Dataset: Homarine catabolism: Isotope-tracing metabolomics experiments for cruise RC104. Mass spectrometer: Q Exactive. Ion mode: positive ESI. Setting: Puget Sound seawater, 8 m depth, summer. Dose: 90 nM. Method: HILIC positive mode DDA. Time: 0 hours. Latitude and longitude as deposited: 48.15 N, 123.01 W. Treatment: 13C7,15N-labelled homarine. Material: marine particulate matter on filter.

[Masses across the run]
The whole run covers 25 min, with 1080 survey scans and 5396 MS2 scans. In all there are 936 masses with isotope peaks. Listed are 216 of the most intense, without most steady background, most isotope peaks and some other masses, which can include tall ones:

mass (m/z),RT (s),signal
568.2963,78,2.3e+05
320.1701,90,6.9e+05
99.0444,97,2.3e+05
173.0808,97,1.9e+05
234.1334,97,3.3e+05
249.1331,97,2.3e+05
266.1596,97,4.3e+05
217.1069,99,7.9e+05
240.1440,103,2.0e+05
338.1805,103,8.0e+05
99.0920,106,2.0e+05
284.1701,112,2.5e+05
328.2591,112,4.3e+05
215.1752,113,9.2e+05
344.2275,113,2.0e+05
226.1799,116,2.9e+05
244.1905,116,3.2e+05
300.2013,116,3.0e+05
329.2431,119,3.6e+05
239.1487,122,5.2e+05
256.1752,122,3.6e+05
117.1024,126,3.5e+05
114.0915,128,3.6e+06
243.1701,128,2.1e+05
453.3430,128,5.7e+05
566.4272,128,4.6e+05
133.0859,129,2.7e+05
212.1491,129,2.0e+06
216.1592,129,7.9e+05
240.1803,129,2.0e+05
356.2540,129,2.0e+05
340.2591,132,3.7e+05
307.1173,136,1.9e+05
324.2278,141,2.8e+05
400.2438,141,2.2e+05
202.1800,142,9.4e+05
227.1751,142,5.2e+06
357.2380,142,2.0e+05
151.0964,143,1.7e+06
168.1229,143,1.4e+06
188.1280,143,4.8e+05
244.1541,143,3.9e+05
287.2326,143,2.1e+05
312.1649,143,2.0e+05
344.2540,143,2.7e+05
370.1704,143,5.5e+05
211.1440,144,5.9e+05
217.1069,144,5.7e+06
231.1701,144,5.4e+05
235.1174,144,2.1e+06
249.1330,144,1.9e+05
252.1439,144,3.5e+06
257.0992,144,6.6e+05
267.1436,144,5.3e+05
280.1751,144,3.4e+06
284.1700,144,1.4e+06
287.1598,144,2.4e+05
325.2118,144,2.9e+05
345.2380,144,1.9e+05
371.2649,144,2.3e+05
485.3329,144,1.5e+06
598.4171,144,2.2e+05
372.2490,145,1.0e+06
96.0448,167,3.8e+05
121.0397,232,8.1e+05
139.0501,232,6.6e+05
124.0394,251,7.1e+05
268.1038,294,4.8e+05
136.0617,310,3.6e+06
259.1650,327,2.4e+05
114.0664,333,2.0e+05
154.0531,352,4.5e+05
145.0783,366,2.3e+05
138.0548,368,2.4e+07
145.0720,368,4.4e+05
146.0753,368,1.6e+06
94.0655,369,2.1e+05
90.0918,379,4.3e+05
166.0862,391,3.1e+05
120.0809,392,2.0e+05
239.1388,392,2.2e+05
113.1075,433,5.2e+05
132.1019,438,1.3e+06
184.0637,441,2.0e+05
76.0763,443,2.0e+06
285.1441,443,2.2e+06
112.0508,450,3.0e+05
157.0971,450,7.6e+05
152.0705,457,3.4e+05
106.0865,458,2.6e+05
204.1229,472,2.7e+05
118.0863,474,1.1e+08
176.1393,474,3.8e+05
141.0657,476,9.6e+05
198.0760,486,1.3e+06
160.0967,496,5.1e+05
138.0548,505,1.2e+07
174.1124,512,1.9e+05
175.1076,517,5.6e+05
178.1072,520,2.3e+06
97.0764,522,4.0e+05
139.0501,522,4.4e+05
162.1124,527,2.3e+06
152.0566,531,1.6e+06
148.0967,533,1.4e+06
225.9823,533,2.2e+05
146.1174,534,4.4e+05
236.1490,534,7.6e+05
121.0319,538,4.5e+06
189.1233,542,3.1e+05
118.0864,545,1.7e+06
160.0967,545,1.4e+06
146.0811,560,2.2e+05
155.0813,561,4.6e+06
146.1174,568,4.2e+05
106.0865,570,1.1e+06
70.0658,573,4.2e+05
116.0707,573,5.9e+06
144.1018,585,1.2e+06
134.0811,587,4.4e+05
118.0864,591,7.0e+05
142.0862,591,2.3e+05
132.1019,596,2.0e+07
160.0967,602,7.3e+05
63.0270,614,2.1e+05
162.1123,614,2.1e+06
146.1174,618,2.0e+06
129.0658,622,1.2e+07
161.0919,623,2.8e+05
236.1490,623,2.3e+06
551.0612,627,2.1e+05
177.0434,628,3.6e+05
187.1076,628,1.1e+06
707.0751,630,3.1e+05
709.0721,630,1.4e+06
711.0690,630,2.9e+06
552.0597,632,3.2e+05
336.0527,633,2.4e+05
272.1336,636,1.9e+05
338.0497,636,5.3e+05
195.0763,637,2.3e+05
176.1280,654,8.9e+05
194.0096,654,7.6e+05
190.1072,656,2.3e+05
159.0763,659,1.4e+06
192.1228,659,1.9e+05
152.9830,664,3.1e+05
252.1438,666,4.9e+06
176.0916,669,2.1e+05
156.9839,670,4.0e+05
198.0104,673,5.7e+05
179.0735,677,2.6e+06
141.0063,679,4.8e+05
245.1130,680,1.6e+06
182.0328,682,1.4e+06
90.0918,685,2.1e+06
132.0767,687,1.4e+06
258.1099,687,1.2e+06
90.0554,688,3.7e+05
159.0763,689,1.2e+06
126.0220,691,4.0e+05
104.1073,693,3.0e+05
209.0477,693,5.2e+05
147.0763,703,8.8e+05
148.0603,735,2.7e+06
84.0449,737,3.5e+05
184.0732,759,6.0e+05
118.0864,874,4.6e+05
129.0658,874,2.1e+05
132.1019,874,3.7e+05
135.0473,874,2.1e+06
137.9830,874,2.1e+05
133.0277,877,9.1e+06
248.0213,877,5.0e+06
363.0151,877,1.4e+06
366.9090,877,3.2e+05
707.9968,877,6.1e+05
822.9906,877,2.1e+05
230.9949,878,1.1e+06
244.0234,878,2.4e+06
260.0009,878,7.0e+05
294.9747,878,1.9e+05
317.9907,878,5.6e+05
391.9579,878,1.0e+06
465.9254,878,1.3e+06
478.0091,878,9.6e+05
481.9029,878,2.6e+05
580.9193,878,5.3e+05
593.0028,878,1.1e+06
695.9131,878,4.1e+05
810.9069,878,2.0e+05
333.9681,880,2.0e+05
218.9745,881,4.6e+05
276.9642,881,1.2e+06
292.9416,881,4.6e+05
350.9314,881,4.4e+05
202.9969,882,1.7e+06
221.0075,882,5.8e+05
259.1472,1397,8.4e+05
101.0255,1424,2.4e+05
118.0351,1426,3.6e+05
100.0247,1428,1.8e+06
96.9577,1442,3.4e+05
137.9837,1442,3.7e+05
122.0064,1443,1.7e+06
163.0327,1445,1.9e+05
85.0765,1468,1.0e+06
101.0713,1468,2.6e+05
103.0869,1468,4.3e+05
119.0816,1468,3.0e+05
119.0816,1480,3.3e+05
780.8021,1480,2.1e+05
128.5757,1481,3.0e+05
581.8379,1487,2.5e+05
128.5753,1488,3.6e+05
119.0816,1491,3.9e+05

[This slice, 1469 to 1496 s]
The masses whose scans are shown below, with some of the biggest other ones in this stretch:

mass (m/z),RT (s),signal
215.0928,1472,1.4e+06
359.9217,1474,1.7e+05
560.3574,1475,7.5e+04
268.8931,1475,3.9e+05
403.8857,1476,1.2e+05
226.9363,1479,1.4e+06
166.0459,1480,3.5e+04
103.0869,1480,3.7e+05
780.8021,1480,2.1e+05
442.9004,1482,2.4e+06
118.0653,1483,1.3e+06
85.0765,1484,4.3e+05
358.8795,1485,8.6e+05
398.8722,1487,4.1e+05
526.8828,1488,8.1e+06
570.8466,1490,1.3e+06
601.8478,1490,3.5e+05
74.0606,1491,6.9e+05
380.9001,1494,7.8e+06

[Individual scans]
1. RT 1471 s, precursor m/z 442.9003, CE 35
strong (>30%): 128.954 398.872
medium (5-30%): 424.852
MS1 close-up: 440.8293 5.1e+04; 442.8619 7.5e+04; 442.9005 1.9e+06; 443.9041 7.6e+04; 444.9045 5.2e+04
Likely inorganic or metal-containing ion.

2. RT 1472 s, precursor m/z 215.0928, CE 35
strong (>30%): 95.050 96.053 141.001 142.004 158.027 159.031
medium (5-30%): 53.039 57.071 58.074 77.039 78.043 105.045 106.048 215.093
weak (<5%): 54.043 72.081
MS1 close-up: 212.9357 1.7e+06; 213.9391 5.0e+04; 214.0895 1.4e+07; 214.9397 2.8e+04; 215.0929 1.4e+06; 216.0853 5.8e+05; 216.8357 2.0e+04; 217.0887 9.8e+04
Neutral losses: C4H8 to 159.031. Small ions: 105.045 C6H5N2+, 95.050 C6H7O+, 77.039 C6H5+.

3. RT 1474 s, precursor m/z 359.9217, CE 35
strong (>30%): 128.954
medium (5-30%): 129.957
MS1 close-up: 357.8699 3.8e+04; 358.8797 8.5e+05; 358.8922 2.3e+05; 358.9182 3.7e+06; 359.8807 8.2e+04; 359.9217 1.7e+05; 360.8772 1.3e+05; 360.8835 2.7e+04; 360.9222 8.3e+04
Likely inorganic or metal-containing ion.

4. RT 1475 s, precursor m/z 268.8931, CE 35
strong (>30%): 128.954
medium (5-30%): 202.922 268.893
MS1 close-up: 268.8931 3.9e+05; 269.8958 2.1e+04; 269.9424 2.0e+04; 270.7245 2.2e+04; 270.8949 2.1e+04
Likely inorganic or metal-containing ion.

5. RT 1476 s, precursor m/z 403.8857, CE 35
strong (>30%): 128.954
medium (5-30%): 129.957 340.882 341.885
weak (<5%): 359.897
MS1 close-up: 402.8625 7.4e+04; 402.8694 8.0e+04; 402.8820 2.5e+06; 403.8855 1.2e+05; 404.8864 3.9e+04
Likely inorganic or metal-containing ion.

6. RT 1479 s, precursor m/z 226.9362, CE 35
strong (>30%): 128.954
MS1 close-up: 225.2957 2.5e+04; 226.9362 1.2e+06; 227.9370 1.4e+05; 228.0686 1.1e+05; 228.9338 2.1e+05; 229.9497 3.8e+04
Likely inorganic or metal-containing ion. A better scan would help confirm this.

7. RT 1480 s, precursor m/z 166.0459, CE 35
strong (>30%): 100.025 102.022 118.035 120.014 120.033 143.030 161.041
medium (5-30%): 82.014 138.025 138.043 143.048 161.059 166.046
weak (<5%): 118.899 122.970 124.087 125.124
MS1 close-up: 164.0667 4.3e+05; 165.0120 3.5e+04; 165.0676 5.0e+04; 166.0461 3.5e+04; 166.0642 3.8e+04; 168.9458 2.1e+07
Reads as magnesium adduct ion (MgC5H8N3O2+). The spectrum may be mixed.

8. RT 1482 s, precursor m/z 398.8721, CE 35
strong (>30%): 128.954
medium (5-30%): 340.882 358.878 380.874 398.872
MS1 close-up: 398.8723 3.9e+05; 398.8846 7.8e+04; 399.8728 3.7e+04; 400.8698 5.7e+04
Likely inorganic or metal-containing ion.

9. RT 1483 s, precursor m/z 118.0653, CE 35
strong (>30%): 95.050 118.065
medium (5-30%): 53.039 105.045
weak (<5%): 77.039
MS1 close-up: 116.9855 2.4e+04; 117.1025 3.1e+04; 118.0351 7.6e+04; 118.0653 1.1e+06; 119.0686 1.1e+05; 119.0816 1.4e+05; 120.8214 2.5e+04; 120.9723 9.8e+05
Tentative composition C8H8N+.

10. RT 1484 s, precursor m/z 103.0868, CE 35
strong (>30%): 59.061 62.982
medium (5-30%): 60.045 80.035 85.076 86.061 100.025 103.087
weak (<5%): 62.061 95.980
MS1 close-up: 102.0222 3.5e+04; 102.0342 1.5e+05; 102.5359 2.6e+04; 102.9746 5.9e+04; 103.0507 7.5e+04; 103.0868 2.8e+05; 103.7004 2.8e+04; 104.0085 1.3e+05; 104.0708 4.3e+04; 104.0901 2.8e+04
Ion formula C4H11N2O+; adduct and structure open. A better scan would help confirm this. Some main peaks are unassigned, so the spectrum may be mixed.

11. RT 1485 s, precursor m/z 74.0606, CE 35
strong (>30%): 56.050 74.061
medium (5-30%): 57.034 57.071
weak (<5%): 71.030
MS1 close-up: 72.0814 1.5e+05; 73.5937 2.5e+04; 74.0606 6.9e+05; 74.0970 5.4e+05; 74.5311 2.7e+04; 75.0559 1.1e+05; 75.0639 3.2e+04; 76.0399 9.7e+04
Tentative composition C3H8NO+.
Assigned peaks: 56.050 C3H6N+; 57.034 C3H5O+; 74.061 C3H8NO+ precursor
Chance of each structure for C3H7NO [M+H]+: 2-aminoprop-2-en-1-ol, C=C(N)CO (0.15); N-Methylacetamide, CNC(C)=O (0.11); Propanamide, CCC(N)=O (0.09); 3-aminoprop-2-en-1-ol, NC=CCO (0.08); Aminoacetone, CC(=O)CN (0.07); not listed (0.50)

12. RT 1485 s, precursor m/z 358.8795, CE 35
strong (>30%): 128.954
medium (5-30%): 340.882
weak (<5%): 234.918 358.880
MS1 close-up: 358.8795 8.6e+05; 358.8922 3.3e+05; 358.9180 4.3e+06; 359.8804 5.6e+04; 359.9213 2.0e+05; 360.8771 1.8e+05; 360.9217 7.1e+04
Likely inorganic or metal-containing ion. The spectrum may be mixed.

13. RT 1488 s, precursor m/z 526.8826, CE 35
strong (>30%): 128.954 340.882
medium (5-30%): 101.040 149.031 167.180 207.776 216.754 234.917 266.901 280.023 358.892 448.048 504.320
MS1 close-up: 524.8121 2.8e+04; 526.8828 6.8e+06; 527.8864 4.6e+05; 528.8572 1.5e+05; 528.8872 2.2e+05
Likely inorganic or metal-containing ion.

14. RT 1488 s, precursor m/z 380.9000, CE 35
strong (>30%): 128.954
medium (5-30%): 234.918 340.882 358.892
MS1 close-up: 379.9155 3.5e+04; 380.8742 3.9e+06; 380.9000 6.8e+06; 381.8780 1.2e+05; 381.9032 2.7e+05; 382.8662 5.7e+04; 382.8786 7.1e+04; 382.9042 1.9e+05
Likely inorganic or metal-containing ion.

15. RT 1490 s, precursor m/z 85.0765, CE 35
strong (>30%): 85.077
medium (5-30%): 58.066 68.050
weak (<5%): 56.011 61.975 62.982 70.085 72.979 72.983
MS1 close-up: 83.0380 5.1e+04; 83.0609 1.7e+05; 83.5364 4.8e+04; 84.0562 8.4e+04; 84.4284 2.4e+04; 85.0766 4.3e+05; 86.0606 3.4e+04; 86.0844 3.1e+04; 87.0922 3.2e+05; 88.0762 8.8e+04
C4H9N2+; most likely C4H8N2 as [M+H]+. No structure assigned.
Assigned peaks: 58.066 C3H8N+; 68.050 C4H6N+; 85.077 C4H9N2+ precursor

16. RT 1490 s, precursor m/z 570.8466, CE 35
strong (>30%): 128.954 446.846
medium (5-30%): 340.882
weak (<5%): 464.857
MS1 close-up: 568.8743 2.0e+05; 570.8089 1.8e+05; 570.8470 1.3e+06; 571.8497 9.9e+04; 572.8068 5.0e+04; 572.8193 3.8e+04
Likely inorganic or metal-containing ion.

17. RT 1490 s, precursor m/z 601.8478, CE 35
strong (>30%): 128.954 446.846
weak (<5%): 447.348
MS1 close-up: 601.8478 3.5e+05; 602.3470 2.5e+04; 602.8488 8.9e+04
Likely inorganic or metal-containing ion.

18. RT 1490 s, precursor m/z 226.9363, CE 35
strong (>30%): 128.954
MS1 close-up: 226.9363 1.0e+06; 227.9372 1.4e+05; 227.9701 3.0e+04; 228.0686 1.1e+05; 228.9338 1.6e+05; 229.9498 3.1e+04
Likely inorganic or metal-containing ion. A better scan would help confirm this.

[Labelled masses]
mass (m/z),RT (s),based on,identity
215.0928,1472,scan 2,no label
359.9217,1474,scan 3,probably an inorganic or metal-containing ion
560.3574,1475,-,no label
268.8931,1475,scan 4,probably an inorganic or metal-containing ion
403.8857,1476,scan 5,probably an inorganic or metal-containing ion
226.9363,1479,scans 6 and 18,probably an inorganic or metal-containing ion
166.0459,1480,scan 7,probably a magnesium adduct ion
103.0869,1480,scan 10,probably C4H11N2O+ (the spectrum may be mixed)
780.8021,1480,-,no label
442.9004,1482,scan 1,probably an inorganic or metal-containing ion
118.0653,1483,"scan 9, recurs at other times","tentatively C8H8N+ (perhaps background, or a peak's tail)"
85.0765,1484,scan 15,probably C4H8N2 [M+H]+
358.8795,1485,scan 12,probably an inorganic or metal-containing ion
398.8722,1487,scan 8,probably an inorganic or metal-containing ion
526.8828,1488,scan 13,probably an inorganic or metal-containing ion
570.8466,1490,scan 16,probably an inorganic or metal-containing ion
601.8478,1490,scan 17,probably an inorganic or metal-containing ion
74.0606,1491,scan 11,tentatively C3H8NO+
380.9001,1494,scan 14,probably an inorganic or metal-containing ion